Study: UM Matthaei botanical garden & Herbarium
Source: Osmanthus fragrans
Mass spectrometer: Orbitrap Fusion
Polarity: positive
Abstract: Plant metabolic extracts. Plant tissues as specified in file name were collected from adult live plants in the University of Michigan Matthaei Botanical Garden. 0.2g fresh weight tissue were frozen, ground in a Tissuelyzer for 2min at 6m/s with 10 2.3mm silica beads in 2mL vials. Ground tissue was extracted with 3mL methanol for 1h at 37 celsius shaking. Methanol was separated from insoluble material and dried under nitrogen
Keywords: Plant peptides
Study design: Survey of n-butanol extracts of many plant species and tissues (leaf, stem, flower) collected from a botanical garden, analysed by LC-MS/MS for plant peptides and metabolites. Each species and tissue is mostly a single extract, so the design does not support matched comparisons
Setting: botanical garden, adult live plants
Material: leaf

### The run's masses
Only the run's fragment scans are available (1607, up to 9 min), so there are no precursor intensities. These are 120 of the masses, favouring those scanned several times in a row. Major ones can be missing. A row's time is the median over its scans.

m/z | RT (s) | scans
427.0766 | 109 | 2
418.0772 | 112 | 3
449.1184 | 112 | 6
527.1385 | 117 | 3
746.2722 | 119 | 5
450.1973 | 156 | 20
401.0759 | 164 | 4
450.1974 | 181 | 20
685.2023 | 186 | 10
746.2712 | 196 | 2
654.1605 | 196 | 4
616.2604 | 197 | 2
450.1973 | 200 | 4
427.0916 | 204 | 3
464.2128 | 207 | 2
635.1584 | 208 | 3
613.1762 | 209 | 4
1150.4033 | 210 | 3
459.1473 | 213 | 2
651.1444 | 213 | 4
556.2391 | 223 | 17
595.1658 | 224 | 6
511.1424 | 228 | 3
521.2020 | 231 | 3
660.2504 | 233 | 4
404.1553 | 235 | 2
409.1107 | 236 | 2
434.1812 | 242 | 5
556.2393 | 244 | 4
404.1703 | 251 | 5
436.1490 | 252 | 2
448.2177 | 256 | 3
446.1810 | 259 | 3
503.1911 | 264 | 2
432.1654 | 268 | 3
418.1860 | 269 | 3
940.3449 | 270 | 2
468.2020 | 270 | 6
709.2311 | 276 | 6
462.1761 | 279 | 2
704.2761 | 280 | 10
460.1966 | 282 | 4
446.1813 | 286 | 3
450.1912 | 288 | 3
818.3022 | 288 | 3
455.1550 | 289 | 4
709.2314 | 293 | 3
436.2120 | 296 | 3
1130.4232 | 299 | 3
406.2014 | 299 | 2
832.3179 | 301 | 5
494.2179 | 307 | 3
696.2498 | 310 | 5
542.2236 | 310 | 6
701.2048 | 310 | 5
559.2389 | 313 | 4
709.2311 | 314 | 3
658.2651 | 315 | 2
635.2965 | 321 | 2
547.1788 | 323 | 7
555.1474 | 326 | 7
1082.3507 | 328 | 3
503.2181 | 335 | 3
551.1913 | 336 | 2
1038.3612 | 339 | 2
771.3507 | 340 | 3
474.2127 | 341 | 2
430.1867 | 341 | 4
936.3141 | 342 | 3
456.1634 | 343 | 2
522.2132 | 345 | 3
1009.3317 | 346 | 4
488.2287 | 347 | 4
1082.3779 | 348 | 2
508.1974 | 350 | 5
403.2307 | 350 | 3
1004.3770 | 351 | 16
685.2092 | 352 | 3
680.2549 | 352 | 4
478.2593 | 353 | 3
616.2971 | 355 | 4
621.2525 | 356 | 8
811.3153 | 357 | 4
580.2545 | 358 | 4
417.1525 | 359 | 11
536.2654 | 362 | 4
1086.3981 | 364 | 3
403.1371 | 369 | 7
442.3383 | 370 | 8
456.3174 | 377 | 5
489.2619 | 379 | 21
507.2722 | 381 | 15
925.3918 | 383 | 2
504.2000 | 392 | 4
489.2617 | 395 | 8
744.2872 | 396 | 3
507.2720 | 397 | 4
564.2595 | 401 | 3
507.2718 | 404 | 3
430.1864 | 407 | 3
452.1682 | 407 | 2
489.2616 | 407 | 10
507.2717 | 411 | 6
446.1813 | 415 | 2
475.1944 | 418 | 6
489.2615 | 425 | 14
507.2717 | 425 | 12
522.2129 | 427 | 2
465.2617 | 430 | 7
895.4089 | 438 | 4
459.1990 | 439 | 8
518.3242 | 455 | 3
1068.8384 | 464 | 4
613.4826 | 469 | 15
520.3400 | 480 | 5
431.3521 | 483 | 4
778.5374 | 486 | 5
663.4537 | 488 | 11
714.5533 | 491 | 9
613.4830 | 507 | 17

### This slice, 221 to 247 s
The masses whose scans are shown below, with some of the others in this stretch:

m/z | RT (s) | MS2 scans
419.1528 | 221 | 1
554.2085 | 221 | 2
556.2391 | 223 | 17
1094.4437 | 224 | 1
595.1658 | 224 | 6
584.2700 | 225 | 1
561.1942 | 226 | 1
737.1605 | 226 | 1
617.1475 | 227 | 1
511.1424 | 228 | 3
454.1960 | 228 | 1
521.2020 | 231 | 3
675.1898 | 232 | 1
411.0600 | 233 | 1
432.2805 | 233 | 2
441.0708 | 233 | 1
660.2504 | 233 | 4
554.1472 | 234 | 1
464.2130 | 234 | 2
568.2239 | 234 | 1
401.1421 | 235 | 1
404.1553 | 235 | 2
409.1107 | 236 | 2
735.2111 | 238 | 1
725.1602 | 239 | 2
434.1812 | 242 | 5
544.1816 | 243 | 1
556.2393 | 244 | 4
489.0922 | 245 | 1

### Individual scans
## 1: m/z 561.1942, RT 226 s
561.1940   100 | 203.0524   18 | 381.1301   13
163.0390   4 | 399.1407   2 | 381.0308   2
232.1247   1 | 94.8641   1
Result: Tentatively Tanegoside (Not validated), COc1cc(C2OCC(C(OC3OC(CO)C(O)C(O)C3O)c3ccc(O)c(OC)c3)C2CO)ccc1O or a related isomer (C26H34O12, [M+Na]+). Estimated probability 0.54.
Peak assignments: m/z 561.1940 C26H34NaO12+ precursor | m/z 399.1407 C20H24NaO7+ | m/z 381.1301 C20H22NaO6+ | m/z 203.0524 C6H12NaO6+ | m/z 163.0390 C9H7O3+
Chance of each structure for C26H34O12 [M+Na]+: Tanegoside (Not validated), COc1cc(C2OCC(C(OC3OC(CO)C(O)C(O)C3O)c3ccc(O)c(OC)c3)C2CO)ccc1O (16%) | something else (84%)

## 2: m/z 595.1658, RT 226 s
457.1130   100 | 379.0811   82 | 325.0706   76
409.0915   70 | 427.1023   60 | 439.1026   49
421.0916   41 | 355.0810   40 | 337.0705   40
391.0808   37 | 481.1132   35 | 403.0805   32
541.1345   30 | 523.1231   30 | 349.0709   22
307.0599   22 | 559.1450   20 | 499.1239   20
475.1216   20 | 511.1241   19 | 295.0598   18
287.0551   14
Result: Neutral formula C27H30O15 ([M+H]+); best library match Vicenin 2, SMILES O=c1cc(-c2ccc(O)cc2)oc2c(C3OC(CO)C(O)C(O)C3O)c(O)c(C3OC(CO)C(O)C(O)C3O)c(O)c12. A positional isomer or stereoisomer could give the same spectrum.
Peak assignments: m/z 559.1450 C27H27O13+ (loss of 2 H2O) | m/z 541.1345 C27H25O12+ (loss of 3 H2O) | m/z 523.1231 C27H23O11+ | m/z 511.1241 C26H23O11+ | m/z 499.1239 C25H23O11+ | m/z 481.1132 C25H21O10+ | m/z 457.1130 C23H21O10+ | m/z 427.1023 C22H19O9+ | m/z 355.0810 C19H15O7+ | m/z 337.0705 C19H13O6+ | m/z 325.0706 C18H13O6+ | m/z 307.0599 C18H11O5+ | m/z 295.0598 C17H11O5+ | m/z 287.0551 C15H11O6+

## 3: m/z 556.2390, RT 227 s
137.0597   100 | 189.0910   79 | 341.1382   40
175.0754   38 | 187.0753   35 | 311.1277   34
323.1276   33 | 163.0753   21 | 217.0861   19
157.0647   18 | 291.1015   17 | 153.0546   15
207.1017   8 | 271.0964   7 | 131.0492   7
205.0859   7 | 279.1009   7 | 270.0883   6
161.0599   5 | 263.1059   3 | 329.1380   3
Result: Elutes with scan 1, and the two masses fit one molecule, C26H34O12, as [M+Na]+ there and [M+NH4]+ here. Going by this scan only: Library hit: COc1cc(C(O)C2COC(c3ccc(OC4OC(CO)C(O)C(O)C4O)c(OC)c3)C2CO)ccc1O; C26H34O12; [M+NH4]+. A positional isomer or stereoisomer could give the same spectrum.
Peak assignments: m/z 291.1015 C19H15O3+ | m/z 279.1009 C18H15O3+ | m/z 271.0964 C16H15O4+ | m/z 217.0861 C13H13O3+ | m/z 207.1017 C12H15O3+ | m/z 205.0859 C12H13O3+ | m/z 189.0910 C12H13O2+ | m/z 187.0753 C12H11O2+ | m/z 175.0754 C11H11O2+ | m/z 163.0753 C10H11O2+ | m/z 157.0647 C11H9O+ | m/z 153.0546 C8H9O3+ | m/z 137.0597 C8H9O2+

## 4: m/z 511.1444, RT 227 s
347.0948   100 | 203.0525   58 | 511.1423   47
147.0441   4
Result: Ion C21H28NaO13+, likely [M+Na]+ of C21H28O13; structure open. Estimated probability 0.84.
Peak assignments: m/z 511.1423 C21H28NaO13+ precursor | m/z 347.0948 C12H20NaO10+ | m/z 203.0525 C6H12NaO6+

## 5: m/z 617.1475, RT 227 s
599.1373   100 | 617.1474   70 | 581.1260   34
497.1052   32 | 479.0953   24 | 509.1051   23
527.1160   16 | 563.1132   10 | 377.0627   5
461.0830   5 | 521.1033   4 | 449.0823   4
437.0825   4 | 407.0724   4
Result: Elutes with scan 2, and together they fit one molecule, C27H30O15, as [M+H]+ there and [M+Na]+ here. [M+Na]+ of C27H30O15, probably Vicenin 2, O=c1cc(-c2ccc(O)cc2)oc2c(C3OC(CO)C(O)C(O)C3O)c(O)c(C3OC(CO)C(O)C(O)C3O)c(O)c12. Estimated probability 0.83.
Peak assignments: m/z 617.1474 C27H30NaO15+ precursor | m/z 599.1373 C27H28NaO14+ (loss of H2O) | m/z 527.1160 C24H24NaO12+ (loss of C3H6O3) | m/z 509.1051 C24H22NaO11+ | m/z 497.1052 C23H22NaO11+ | m/z 479.0953 C23H20NaO10+ | m/z 377.0627 C19H14NaO7+
Chance of each structure for C27H30O15 [M+Na]+: Vicenin 2, O=c1cc(-c2ccc(O)cc2)oc2c(C3OC(CO)C(O)C(O)C3O)c(O)c(C3OC(CO)C(O)C(O)C3O)c(O)c12 (83%) | O=c1c(-c2ccc(O)cc2)coc2c(C3OC(CO)C(O)C(O)C3O)c(O)c(C3OC(CO)C(O)C(O)C3O)c(O)c12 (4%) | something else (13%)

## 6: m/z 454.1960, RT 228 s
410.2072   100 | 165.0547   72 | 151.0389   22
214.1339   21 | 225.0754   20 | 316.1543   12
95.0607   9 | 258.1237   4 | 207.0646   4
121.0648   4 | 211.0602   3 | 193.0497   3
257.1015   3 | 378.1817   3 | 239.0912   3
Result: Neutral losses: CO2 to 410.2072. Fragments with one fitting formula: 95.0607 C5H7N2+.

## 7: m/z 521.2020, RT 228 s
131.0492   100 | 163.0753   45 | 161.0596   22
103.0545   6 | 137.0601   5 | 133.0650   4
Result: Composition C26H33O11+; not identified further. Estimated probability 1.00.
Peak assignments: m/z 163.0753 C10H11O2+ | m/z 161.0596 C10H9O2+ | m/z 137.0601 C8H9O2+ | m/z 131.0492 C9H7O+ | m/z 103.0545 C8H7+

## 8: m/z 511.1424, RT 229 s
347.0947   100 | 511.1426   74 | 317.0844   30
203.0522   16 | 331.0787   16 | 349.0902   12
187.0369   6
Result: Ion C21H28NaO13+, likely [M+Na]+ of C21H28O13; structure open. Estimated probability 0.93.
Peak assignments: m/z 511.1426 C21H28NaO13+ precursor | m/z 349.0902 C15H18NaO8+ | m/z 347.0947 C12H20NaO10+ | m/z 331.0787 C15H16NaO7+ | m/z 317.0844 C11H18NaO9+ | m/z 203.0522 C6H12NaO6+ | m/z 187.0369 C9H8NaO3+

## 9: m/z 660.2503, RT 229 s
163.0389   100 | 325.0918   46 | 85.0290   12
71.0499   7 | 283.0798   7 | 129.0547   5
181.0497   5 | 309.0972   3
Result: Ion C29H42NO16+, likely [M+NH4]+ of C29H38O16; structure open. Estimated probability 0.97.
Peak assignments: m/z 325.0918 C15H17O8+ | m/z 181.0497 C9H9O4+ | m/z 163.0389 C9H7O3+ | m/z 129.0547 C6H9O3+ | m/z 85.0290 C4H5O2+ | m/z 71.0499 C4H7O+

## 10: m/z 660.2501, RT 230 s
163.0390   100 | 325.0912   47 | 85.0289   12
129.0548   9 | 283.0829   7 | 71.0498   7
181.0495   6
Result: Ion C29H42NO16+, likely [M+NH4]+ of C29H38O16; structure open. Estimated probability 0.97.
Peak assignments: m/z 325.0912 C15H17O8+ | m/z 181.0495 C9H9O4+ | m/z 163.0390 C9H7O3+ | m/z 129.0548 C6H9O3+ | m/z 85.0289 C4H5O2+ | m/z 71.0498 C4H7O+

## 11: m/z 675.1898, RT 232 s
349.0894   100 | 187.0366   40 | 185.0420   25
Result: Composition C30H36NaO16+; not identified further. Estimated probability 1.00.
Peak assignments: m/z 349.0894 C15H18NaO8+ | m/z 187.0366 C9H8NaO3+ | m/z 185.0420 C6H10NaO5+

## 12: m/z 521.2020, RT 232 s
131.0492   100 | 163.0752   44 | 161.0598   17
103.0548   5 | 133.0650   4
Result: Composition C26H33O11+; not identified further. Estimated probability 1.00.
Peak assignments: m/z 163.0752 C10H11O2+ | m/z 161.0598 C10H9O2+ | m/z 131.0492 C9H7O+ | m/z 103.0548 C8H7+

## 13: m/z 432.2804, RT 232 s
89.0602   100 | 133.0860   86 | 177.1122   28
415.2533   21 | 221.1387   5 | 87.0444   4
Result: [M+NH4]+ of C18H38O10, probably Nonaethylene glycol, OCCOCCOCCOCCOCCOCCOCCOCCOCCO. Estimated probability 0.88.
Peak assignments: m/z 415.2533 C18H39O10+ (loss of NH3) | m/z 221.1387 C10H21O5+ | m/z 177.1122 C8H17O4+ | m/z 133.0860 C6H13O3+ | m/z 89.0602 C4H9O2+
Chance of each structure for C18H38O10 [M+NH4]+: Nonaethylene glycol, OCCOCCOCCOCCOCCOCCOCCOCCOCCO (88%) | something else (12%)

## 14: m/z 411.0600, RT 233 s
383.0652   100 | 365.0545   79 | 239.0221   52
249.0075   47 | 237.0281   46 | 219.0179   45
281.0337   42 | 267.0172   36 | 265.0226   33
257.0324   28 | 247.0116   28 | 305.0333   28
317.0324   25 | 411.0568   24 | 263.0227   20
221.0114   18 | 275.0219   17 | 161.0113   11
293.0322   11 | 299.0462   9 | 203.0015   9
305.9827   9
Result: Ranked ion formulas (unconfirmed): C15H15N4O8S+, score 0.26. Neutral losses: CO to 383.0652, CH2O2 to 365.0545, C6H10O5 to 249.0075.

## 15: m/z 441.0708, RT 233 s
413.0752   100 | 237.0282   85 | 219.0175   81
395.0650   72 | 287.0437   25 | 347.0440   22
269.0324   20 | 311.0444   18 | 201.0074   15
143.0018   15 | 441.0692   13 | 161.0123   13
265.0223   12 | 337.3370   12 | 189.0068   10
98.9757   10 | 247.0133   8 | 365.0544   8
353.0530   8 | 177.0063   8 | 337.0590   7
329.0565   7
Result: Likely metal adduct ion. Estimated probability 0.77.

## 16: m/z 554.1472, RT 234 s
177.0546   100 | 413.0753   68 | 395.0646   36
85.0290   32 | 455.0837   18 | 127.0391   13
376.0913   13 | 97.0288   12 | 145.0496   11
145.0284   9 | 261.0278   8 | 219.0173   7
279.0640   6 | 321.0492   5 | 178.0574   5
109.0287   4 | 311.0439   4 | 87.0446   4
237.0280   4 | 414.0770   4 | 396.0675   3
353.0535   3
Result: Fragments with one fitting formula: 145.0496 C6H9O4+, 127.0391 C6H7O3+, 97.0288 C5H5O2+, 85.0290 C4H5O2+.

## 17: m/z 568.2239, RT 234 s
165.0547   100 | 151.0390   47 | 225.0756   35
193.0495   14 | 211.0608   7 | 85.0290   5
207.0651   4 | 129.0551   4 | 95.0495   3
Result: Ion C23H38NO15+, likely [M+NH4]+ of C23H34O15; structure open. Estimated probability 0.85.
Peak assignments: m/z 225.0756 C11H13O5+ | m/z 211.0608 C10H11O5+ | m/z 207.0651 C11H11O4+ | m/z 193.0495 C10H9O4+ | m/z 165.0547 C9H9O3+ | m/z 151.0390 C8H7O3+ | m/z 129.0551 C6H9O3+ | m/z 85.0290 C4H5O2+
Chance of each structure for C23H34O15 [M+NH4]+: C=CC1C(OC2OC(CO)C(O)C(O)C2O)OC=C(C(=O)OC)C1CC1OC2C(O)C(O)C(O)C(O)C2O1 (19%) | C=CC1C(OC2OC(CO)C(O)C(O)C2O)OC=C(C(=O)OC)C1CC1OCC2OC(O)C(O)C(O)C2O1 (4%) | COC(=O)C1=COC(OC2OC(CO)C(O)C(O)C2O)C2C(COC3OC(C)C(O)C(O)C3O)=CC(O)C12 (3%) | something else (74%)

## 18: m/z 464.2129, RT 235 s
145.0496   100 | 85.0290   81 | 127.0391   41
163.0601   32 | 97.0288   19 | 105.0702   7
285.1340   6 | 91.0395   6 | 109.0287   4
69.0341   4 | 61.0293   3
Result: Ion C20H34NO11+, likely [M+NH4]+ of C20H30O11; structure open. Estimated probability 1.00.
Peak assignments: m/z 285.1340 C14H21O6+ | m/z 163.0601 C6H11O5+ | m/z 145.0496 C6H9O4+ | m/z 127.0391 C6H7O3+ | m/z 105.0702 C8H9+ | m/z 97.0288 C5H5O2+ | m/z 91.0395 C3H7O3+ | m/z 85.0290 C4H5O2+
Chance of each structure for C20H30O11 [M+NH4]+: OCC1OC(OCC2OC(OCCc3ccccc3)C(O)C(O)C2O)C(O)C(O)C1O (13%) | Phenethyl sophoroside, OCC1OC(OC2C(OCCc3ccccc3)OC(CO)C(O)C2O)C(O)C(O)C1O (7%) | something else (80%)

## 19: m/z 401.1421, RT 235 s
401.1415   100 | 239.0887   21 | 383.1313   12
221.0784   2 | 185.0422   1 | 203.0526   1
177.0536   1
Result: Ion C16H26NaO10+, likely [M+Na]+ of C16H26O10; structure open. Estimated probability 0.99.
Peak assignments: m/z 401.1415 C16H26NaO10+ precursor | m/z 383.1313 C16H24NaO9+ (loss of H2O) | m/z 239.0887 C10H16NaO5+ | m/z 221.0784 C10H14NaO4+ | m/z 185.0422 C6H10NaO5+

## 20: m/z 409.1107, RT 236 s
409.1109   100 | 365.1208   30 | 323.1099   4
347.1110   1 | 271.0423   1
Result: Ion C17H22NaO10+, likely [M+Na]+ of C17H22O10; structure open. Estimated probability 0.99.
Peak assignments: m/z 409.1109 C17H22NaO10+ precursor | m/z 365.1208 C16H22NaO8+ (loss of CO2) | m/z 323.1099 C14H20NaO7+ (loss of C3H2O3)
Chance of each structure for C17H22O10 [M+Na]+: O=C(O)CC(=O)OCC1OC(OCCc2ccc(O)cc2)C(O)C(O)C1O (44%) | O=C(O)CC(=O)OCC1OC(Oc2ccc(CCO)cc2)C(O)C(O)C1O (in silico) (5%) | something else (51%)

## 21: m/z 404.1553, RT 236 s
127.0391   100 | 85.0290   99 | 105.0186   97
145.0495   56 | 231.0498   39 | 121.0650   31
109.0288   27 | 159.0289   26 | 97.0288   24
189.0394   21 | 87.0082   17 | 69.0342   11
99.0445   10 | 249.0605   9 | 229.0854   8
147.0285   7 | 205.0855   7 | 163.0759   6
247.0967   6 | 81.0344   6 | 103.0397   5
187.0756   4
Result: Appears at about the same time as scan 20, and the two masses fit one molecule, C17H22O10, as [M+Na]+ there and [M+NH4]+ here. So this ion is probably C17H26NO10+.
Peak assignments: m/z 231.0498 C9H11O7+ | m/z 189.0394 C7H9O6+ | m/z 163.0759 C10H11O2+ | m/z 159.0289 C6H7O5+ | m/z 147.0285 C5H7O5+ | m/z 145.0495 C6H9O4+ | m/z 127.0391 C6H7O3+ | m/z 121.0650 C8H9O+ | m/z 109.0288 C6H5O2+ | m/z 105.0186 C3H5O4+ | m/z 103.0397 C4H7O3+ | m/z 99.0445 C5H7O2+ | m/z 97.0288 C5H5O2+ | m/z 87.0082 C3H3O3+ | m/z 85.0290 C4H5O2+ | m/z 81.0344 C5H5O+ | m/z 69.0342 C4H5O+

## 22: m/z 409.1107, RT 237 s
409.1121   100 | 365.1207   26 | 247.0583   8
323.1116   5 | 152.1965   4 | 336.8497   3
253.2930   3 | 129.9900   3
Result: Best ion formula, uncertain: C17H22NaO10+. Estimated probability 0.71.
Peak assignments: m/z 409.1121 C17H22NaO10+ precursor | m/z 365.1207 C16H22NaO8+ (loss of CO2) | m/z 323.1116 C16H19O7+ (loss of CH3NaO3) | m/z 247.0583 C11H12NaO5+ | m/z 129.9900 C4H2O5+•
Chance of each structure for C17H22O10 [M+Na]+: O=C(O)CC(=O)OCC1OC(OCCc2ccc(O)cc2)C(O)C(O)C1O (43%) | something else (57%)

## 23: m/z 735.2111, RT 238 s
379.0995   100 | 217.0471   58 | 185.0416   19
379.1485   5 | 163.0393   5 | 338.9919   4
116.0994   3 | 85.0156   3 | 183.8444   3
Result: Composition C32H40NaO18+; not identified further. Estimated probability 1.00.
Peak assignments: m/z 379.1485 C30H19+ | m/z 379.0995 C16H20NaO9+ | m/z 217.0471 C10H10NaO4+ | m/z 185.0416 C6H10NaO5+ | m/z 163.0393 C9H7O3+

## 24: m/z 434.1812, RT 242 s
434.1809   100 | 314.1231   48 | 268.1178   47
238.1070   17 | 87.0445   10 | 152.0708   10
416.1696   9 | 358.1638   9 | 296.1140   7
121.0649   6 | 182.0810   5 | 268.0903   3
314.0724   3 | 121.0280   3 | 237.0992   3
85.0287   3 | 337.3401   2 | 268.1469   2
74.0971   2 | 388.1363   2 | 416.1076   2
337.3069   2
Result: Best ion formula, uncertain: C22H28NO8+. Estimated probability 0.59.
Peak assignments: m/z 434.1809 C22H28NO8+ precursor | m/z 416.1696 C22H26NO7+ (loss of H2O) | m/z 314.1231 C14H20NO7+ | m/z 296.1140 C14H18NO6+ | m/z 268.1178 C13H18NO5+ | m/z 238.1070 C12H16NO4+ | m/z 182.0810 C9H12NO3+ | m/z 152.0708 C8H10NO2+ | m/z 121.0649 C8H9O+ | m/z 121.0280 C7H5O2+ | m/z 87.0445 C4H7O2+ | m/z 85.0287 C4H5O2+ | m/z 74.0971 C4H12N+

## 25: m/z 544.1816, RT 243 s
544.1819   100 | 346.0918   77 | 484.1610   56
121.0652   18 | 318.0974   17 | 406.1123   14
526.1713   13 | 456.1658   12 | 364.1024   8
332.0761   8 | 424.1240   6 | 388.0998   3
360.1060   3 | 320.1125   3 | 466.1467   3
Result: Best ion formula, uncertain: C27H30NO11+. This scan alone may not settle the call. Estimated probability 0.69.
Peak assignments: m/z 544.1819 C27H30NO11+ precursor | m/z 526.1713 C27H28NO10+ (loss of H2O) | m/z 484.1610 C25H26NO9+ (loss of C2H4O2) | m/z 456.1658 C24H26NO8+ (loss of C3H4O3) | m/z 424.1240 C19H22NO10+ | m/z 406.1123 C19H20NO9+ | m/z 364.1024 C17H18NO8+ | m/z 346.0918 C17H16NO7+ | m/z 332.0761 C16H14NO7+ | m/z 318.0974 C16H16NO6+ | m/z 121.0652 C8H9O+

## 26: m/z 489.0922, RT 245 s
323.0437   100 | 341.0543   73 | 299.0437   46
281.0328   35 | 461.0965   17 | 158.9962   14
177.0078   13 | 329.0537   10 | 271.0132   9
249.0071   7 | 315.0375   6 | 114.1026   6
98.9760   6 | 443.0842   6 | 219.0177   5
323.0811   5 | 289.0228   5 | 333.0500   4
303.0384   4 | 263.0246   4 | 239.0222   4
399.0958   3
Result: Ranked ion formulas (unconfirmed): C17H21N4O11S+, score 0.16. Neutral losses: CO to 461.0965. Fragments with one fitting formula: 114.1026 C5H12N3+.

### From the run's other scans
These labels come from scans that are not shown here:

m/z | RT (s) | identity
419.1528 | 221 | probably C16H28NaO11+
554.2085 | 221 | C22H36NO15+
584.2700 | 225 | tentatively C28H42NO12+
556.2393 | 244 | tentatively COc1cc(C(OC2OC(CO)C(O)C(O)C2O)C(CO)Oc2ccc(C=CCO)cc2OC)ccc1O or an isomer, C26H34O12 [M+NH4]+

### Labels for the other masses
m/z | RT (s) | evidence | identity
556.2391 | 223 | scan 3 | putatively COc1cc(C(O)C2COC(c3ccc(OC4OC(CO)C(O)C(O)C4O)c(OC)c3)C2CO)ccc1O or an isomer, C26H34O12 [M+NH4]+
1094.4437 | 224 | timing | probably [2M+NH4]+ of the molecule that gives 556.2391 (C26H34O12)
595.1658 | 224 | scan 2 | putatively Vicenin 2, C27H30O15 [M+H]+
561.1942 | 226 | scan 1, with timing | tentatively Tanegoside (Not validated) or an isomer, C26H34O12 [M+Na]+, though it may just be [M+Na]+ of the molecule that gives 556.2391 (C26H34O12)
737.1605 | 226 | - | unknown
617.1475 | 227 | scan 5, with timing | probably [M+Na]+ of the molecule that gives 595.1658 (putatively Vicenin 2)
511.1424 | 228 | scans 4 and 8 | probably C21H28O13 [M+Na]+
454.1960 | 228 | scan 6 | unknown
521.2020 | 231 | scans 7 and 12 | C26H33O11+
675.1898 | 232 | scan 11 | C30H36NaO16+
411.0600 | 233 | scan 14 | unknown
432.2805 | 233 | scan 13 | likely Nonaethylene glycol, C18H38O10 [M+NH4]+, usually a lab contaminant
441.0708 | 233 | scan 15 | probably a metal adduct ion
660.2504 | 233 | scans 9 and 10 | probably C29H38O16 [M+NH4]+
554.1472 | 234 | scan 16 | unknown
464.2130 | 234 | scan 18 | probably C20H30O11 [M+NH4]+
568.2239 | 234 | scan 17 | probably C23H34O15 [M+NH4]+
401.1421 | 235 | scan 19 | probably C16H26O10 [M+Na]+
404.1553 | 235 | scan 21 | probably C17H22O10 [M+NH4]+
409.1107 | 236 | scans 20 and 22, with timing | probably [M+Na]+ of the molecule that gives 404.1553 (C17H22O10)
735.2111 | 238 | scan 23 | C32H40NaO18+
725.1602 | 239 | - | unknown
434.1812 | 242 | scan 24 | tentatively C22H28NO8+
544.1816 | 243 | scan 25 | tentatively C27H30NO11+
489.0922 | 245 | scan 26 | unknown

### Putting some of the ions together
- At 223 s, 2 masses probably come from one molecule, putatively COc1cc(C(O)C2COC(c3ccc(OC4OC(CO)C(O)C(O)C4O)c(OC)c3)C2CO)ccc1O or an isomer (C26H34O12): 556.2391 [M+NH4]+ and 1094.4437 [2M+NH4]+.
- At 224 s, 2 masses probably come from one molecule, putatively Vicenin 2 (C27H30O15): 595.1658 [M+H]+ and 617.1475 [M+Na]+.
- At 235 s, 2 masses probably come from one molecule, C17H22O10: 404.1553 [M+NH4]+ and 409.1107 [M+Na]+.